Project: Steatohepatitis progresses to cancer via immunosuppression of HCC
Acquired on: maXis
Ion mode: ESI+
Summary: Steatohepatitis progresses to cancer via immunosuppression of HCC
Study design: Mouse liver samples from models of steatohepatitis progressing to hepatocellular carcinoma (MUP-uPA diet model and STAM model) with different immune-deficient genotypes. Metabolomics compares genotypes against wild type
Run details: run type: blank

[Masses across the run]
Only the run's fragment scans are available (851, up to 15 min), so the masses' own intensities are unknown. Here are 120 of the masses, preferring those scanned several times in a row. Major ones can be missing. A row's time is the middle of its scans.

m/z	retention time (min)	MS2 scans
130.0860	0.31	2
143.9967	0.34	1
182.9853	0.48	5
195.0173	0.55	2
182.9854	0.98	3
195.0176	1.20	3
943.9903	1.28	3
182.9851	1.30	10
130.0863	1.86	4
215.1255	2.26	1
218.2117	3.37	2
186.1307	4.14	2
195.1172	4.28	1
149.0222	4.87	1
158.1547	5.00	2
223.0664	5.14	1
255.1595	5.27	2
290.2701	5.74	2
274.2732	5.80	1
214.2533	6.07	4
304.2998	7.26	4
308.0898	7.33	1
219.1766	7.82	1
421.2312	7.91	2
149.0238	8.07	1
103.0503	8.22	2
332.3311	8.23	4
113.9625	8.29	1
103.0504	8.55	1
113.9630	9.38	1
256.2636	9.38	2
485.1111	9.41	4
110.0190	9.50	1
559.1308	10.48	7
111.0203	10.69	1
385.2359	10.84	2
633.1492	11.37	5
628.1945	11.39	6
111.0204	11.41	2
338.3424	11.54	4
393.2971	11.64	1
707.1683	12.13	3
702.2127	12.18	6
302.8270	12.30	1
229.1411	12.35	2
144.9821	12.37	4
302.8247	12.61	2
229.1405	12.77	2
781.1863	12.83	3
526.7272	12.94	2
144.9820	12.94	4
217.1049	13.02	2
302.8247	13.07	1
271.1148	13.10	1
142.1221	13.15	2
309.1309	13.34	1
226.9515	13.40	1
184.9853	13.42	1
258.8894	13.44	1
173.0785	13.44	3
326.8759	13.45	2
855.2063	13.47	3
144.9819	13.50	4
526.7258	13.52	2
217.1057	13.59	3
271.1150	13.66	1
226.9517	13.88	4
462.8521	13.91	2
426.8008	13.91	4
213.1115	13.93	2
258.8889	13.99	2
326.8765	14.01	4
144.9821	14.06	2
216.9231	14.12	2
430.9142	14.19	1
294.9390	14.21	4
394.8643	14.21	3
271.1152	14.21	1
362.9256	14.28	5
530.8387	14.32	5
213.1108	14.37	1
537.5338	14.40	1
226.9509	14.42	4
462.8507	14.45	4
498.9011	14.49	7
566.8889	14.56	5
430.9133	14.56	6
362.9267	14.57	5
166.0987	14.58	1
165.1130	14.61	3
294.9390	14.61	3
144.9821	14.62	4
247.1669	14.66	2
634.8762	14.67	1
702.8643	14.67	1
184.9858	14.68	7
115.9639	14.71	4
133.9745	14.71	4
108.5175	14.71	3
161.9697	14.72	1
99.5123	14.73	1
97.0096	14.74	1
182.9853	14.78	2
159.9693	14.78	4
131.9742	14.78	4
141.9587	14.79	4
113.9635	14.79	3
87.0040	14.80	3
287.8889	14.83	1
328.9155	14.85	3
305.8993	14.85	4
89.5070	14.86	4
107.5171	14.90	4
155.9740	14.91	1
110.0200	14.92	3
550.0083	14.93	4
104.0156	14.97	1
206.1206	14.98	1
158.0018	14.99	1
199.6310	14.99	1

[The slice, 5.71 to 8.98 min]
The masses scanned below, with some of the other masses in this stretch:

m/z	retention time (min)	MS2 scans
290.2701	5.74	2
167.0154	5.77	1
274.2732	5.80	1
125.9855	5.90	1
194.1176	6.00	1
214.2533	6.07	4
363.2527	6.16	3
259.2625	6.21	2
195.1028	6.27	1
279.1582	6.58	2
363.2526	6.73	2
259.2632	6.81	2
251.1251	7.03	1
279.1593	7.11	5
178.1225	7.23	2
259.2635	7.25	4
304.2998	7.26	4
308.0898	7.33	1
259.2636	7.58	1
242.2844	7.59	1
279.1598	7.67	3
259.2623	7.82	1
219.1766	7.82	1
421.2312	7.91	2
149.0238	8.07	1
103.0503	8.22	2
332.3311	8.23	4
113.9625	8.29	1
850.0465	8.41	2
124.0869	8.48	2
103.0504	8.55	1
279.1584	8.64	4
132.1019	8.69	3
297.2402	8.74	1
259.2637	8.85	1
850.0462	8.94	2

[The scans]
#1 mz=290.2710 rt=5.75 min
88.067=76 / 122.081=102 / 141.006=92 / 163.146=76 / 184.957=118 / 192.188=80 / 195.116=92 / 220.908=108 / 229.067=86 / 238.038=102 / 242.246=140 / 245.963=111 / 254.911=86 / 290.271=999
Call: Best ion formula, uncertain: C16H36NO3+. This scan alone may not settle the call.

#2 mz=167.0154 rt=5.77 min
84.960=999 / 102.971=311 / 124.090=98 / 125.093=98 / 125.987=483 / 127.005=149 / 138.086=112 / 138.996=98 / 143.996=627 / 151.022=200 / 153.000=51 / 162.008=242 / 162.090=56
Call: Probably not a sample metabolite as such: manganese adduct ion, MnC6H10NO+.

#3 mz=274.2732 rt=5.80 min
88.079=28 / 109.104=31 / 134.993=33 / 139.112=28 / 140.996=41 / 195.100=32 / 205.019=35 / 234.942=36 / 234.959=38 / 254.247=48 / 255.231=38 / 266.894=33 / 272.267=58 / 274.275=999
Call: The ion is C16H36NO2+. This scan alone may not settle the call.

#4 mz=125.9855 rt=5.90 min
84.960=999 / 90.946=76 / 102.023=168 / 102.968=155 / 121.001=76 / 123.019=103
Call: Probably not a sample metabolite as such: calcium adduct ion, CaC3H4NO2+.

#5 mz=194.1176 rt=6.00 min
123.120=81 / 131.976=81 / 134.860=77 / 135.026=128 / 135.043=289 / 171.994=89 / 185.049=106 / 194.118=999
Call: Best ion formula, uncertain: C11H16NO2+.

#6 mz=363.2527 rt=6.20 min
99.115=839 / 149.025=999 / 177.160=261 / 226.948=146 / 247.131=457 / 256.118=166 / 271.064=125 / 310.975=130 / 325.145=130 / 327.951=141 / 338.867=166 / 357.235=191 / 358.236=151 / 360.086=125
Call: Best ion formula, uncertain: C22H35O4+. Some main peaks are unassigned, so the spectrum may be mixed.

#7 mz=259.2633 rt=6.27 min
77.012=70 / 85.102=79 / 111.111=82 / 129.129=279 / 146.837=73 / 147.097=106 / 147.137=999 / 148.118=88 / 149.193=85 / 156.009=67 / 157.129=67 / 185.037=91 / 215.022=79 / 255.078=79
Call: Small ions: 147.137 C8H19O2+, 85.102 C6H13+.

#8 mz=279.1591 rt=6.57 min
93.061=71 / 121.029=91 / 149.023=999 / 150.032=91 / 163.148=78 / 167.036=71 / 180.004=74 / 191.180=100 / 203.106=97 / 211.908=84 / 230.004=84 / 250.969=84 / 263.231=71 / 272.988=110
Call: Ion C16H23O4+, likely [M+H]+ of C16H22O4; structure open.
Assigned peaks: 121.029: C7H5O2+ | 149.023: C8H5O3+ | 163.148: C12H19+ | 191.180: C14H23+ loss of C2O4 | 203.106: C13H15O2+ loss of C3H8O2
Ranked candidates for C16H22O4 [M+H]+: Dibutyl phthalate, CCCCOC(=O)c1ccccc1C(=O)OCCCC (0.09) | Diisobutyl phthalate, CC(C)COC(=O)c1ccccc1C(=O)OCC(C)C (0.04) | something else (0.87)

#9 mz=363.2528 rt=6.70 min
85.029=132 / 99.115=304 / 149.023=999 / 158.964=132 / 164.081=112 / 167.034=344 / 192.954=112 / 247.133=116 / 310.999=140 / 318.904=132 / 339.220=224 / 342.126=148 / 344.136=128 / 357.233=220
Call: The ion is C22H35O4+.
Assigned peaks: 85.029: C4H5O2+ | 99.115: C7H15+ | 149.023: C8H5O3+ | 167.034: C8H7O4+ | 247.133: C15H19O3+
Ranked candidates for C22H34O4 [M+H]+: Diheptyl phthalate, CCCCCCCOC(=O)c1ccccc1C(=O)OCCCCCCC (0.24) | Diisoheptyl phthalate, CC(C)CCCCOC(=O)c1ccccc1C(=O)OCCCCC(C)C (0.12) | CC(C)CCCCCOC(=O)c1cccc(C(=O)OCCCC(C)C)c1 (in silico) (0.03) | something else (0.61)

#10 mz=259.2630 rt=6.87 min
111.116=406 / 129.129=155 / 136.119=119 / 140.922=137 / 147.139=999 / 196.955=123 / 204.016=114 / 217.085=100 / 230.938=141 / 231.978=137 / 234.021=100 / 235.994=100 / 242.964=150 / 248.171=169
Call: Small ions: 147.139 C8H19O2+.

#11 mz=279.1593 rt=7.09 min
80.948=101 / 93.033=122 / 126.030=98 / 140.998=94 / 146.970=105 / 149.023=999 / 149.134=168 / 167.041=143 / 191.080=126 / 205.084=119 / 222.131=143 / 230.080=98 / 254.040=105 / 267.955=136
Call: [M+H]+ of C16H22O4; a weak lead is Dibutyl phthalate, CCCCOC(=O)c1ccccc1C(=O)OCCCC or something close to it.
Assigned peaks: 93.033: C6H5O+ | 149.023: C8H5O3+ | 149.134: C11H17+ | 205.084: C12H13O3+ loss of C4H10O
Ranked candidates for C16H22O4 [M+H]+: Dibutyl phthalate, CCCCOC(=O)c1ccccc1C(=O)OCCCC (0.24) | Butyl isobutyl phthalate, CCCCOC(=O)c1ccccc1C(=O)OCC(C)C (0.09) | Diisobutyl phthalate, CC(C)COC(=O)c1ccccc1C(=O)OCC(C)C (0.03) | Octyl hydrogen phthalate, CCCCCCCCOC(=O)c1ccccc1C(=O)O (0.03) | something else (0.61)

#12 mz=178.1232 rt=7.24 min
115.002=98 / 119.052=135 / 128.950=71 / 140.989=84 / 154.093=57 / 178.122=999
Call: Best ion formula, uncertain: C11H16NO+. This scan alone may not settle the call.

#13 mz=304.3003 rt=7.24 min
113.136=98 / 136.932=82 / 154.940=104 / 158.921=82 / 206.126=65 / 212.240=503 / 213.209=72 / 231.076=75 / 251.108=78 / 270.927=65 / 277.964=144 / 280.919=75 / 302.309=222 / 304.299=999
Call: Best ion formula, uncertain: C21H38N+.

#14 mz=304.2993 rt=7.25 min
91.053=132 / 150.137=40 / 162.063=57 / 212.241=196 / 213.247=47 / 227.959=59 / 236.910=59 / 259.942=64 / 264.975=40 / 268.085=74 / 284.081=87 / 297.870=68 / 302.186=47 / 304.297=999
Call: Best ion formula, uncertain: C21H38N+.

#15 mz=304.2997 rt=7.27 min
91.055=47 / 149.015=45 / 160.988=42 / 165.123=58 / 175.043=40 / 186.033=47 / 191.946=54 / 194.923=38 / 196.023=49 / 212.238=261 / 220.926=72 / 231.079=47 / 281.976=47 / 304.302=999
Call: Best ion formula, uncertain: C21H38N+.

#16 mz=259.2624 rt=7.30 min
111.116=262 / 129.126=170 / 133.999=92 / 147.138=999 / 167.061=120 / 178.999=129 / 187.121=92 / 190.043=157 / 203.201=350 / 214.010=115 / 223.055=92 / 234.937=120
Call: Best ion formula, uncertain: C16H35O2+.
Assigned peaks: 111.116: C8H15+ | 129.126: C8H17O+ | 147.138: C8H19O2+ | 203.201: C12H27O2+ loss of C4H8

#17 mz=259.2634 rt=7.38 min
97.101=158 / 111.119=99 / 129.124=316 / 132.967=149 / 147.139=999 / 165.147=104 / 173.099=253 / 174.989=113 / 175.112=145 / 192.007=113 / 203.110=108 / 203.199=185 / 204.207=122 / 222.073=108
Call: Mass differences fit C4H8 to 203.199. Small ions: 147.139 C8H19O2+.

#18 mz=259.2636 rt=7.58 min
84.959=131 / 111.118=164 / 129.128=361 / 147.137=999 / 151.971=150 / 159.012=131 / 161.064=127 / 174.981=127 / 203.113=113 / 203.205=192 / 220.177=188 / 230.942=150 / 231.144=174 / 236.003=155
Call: Small ions: 147.137 C8H19O2+.

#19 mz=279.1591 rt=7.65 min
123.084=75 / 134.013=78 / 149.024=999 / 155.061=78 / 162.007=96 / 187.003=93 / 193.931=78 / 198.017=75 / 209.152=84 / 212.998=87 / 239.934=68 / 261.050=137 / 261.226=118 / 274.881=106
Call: Ion C16H23O4+, likely [M+H]+ of C16H22O4; structure open.
Assigned peaks: 149.024: C8H5O3+ | 209.152: C13H21O2+ loss of C3H2O2

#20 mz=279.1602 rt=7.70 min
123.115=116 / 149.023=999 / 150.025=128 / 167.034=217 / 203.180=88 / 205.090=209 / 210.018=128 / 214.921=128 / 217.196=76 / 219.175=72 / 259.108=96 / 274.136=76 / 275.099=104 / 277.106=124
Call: Ion C16H23O4+, likely [M+H]+ of C16H22O4; structure open.
Assigned peaks: 149.023: C8H5O3+ | 167.034: C8H7O4+
Ranked candidates for C16H22O4 [M+H]+: Dibutyl phthalate, CCCCOC(=O)c1ccccc1C(=O)OCCCC (0.17) | Diisobutyl phthalate, CC(C)COC(=O)c1ccccc1C(=O)OCC(C)C (0.04) | something else (0.79)

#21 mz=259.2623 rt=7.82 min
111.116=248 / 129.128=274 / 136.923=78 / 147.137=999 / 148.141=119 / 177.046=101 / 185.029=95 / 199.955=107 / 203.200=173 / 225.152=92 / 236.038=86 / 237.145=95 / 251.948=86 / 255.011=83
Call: Best ion formula, uncertain: C16H35O2+.
Assigned peaks: 111.116: C8H15+ | 129.128: C8H17O+ | 147.137: C8H19O2+ | 203.200: C12H27O2+ loss of C4H8

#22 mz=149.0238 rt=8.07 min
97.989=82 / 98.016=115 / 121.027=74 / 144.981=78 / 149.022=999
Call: Best ion formula, uncertain: C8H5O3+. May be an in-source fragment.

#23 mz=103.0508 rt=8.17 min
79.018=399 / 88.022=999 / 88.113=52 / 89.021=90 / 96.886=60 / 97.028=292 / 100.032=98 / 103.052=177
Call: Best ion formula, uncertain: C3H7N2O2+. Some main peaks are unassigned, so the spectrum may be mixed.

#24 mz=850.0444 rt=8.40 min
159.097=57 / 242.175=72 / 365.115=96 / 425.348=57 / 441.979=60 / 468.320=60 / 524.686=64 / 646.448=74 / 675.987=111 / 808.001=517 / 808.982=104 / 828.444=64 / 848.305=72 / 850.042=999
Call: Mass differences fit C3H6 to 808.001.

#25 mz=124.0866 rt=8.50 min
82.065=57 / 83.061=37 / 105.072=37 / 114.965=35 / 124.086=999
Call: The ion is C6H10N3+.
Assigned peaks: 82.065: C5H8N+ loss of CH2N2 | 83.061: C4H7N2+ loss of C2H3N | 124.086: C6H10N3+ (precursor)

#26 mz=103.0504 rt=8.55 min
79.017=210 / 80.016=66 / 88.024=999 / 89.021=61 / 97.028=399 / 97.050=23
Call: Best ion formula, uncertain: C3H7N2O2+. Some main peaks are unassigned, so the spectrum may be mixed.

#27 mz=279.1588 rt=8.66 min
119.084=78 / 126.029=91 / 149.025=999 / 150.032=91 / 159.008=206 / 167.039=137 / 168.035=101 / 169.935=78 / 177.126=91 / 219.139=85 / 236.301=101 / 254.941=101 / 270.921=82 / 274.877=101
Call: Ion C16H23O4+, likely [M+H]+ of C16H22O4; structure open.
Assigned peaks: 119.084: C9H11+ | 149.025: C8H5O3+ | 177.126: C12H17O+ | 219.139: C14H19O2+ loss of C2H4O2
Ranked candidates for C16H22O4 [M+H]+: Dibutyl phthalate, CCCCOC(=O)c1ccccc1C(=O)OCCCC (0.13) | Diisobutyl phthalate, CC(C)COC(=O)c1ccccc1C(=O)OCC(C)C (0.03) | something else (0.84)

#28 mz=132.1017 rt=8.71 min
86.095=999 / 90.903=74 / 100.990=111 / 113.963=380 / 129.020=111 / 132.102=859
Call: Ion C6H14NO2+, likely [M+H]+ of C6H13NO2; structure open.
Assigned peaks: 86.095: C5H12N+ loss of CH2O2 | 132.102: C6H14NO2+ (precursor)
Ranked candidates for C6H13NO2 [M+H]+: Isoleucine, CCC(C)C(N)C(=O)O (0.26) | Leucine, CC(C)CC(N)C(=O)O (0.04) | something else (0.70)

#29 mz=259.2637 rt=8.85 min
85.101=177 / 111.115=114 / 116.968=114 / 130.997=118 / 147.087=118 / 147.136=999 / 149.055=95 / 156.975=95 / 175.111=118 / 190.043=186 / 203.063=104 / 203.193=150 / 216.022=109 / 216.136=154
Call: Small ions: 85.101 C6H13+.

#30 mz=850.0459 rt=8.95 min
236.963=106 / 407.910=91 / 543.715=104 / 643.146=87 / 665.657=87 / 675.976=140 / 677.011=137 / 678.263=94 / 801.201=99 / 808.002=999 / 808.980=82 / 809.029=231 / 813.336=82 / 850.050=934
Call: Mass differences fit C3H6 to 808.002.

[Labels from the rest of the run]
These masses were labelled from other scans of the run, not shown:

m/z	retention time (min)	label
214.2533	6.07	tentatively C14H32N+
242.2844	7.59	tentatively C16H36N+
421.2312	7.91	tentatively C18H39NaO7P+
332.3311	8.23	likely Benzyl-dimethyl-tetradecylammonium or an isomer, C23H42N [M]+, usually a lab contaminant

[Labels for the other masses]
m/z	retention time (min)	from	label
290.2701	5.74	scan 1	tentatively C16H36NO3+
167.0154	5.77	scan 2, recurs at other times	probably a manganese adduct ion (perhaps background, or a peak's tail)
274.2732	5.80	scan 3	probably C16H36NO2+
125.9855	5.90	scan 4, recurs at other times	probably a calcium adduct ion (perhaps background, or a peak's tail)
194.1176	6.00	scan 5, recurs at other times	tentatively C11H16NO2+ (perhaps background, or a peak's tail)
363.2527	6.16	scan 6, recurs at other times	tentatively C22H35O4+ (the spectrum may be mixed) (perhaps background, or a peak's tail)
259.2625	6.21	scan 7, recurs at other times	unknown (perhaps background, or a peak's tail)
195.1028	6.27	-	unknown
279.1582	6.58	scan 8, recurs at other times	probably C16H22O4 [M+H]+ (perhaps background, or a peak's tail)
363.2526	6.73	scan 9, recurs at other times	C22H35O4+ (perhaps background, or a peak's tail)
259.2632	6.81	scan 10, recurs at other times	unknown (perhaps background, or a peak's tail)
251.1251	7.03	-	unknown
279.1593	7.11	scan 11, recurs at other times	tentatively Dibutyl phthalate or an isomer, C16H22O4 [M+H]+, usually a lab contaminant (perhaps background, or a peak's tail)
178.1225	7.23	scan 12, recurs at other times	tentatively C11H16NO+ (perhaps background, or a peak's tail)
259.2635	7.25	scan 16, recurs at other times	tentatively C16H35O2+ (perhaps background, or a peak's tail)
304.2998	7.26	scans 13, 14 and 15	tentatively C21H38N+
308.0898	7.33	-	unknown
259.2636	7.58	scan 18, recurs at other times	unknown (perhaps background, or a peak's tail)
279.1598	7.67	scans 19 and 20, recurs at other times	probably C16H22O4 [M+H]+ (perhaps background, or a peak's tail)
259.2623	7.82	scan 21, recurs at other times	tentatively C16H35O2+ (perhaps background, or a peak's tail)
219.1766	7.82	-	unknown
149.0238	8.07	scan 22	tentatively C8H5O3+
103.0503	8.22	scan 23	tentatively C3H7N2O2+ (the spectrum may be mixed)
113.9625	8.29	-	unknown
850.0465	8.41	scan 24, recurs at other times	unknown (perhaps background, or a peak's tail)
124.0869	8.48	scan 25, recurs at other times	C6H10N3+ (perhaps background, or a peak's tail)
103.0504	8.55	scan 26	tentatively C3H7N2O2+ (the spectrum may be mixed)
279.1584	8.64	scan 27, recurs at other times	probably C16H22O4 [M+H]+ (perhaps background, or a peak's tail)
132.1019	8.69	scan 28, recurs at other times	probably C6H13NO2 [M+H]+ (perhaps background, or a peak's tail)
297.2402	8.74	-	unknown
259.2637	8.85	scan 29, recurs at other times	unknown (perhaps background, or a peak's tail)
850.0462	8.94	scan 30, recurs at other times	unknown (perhaps background, or a peak's tail)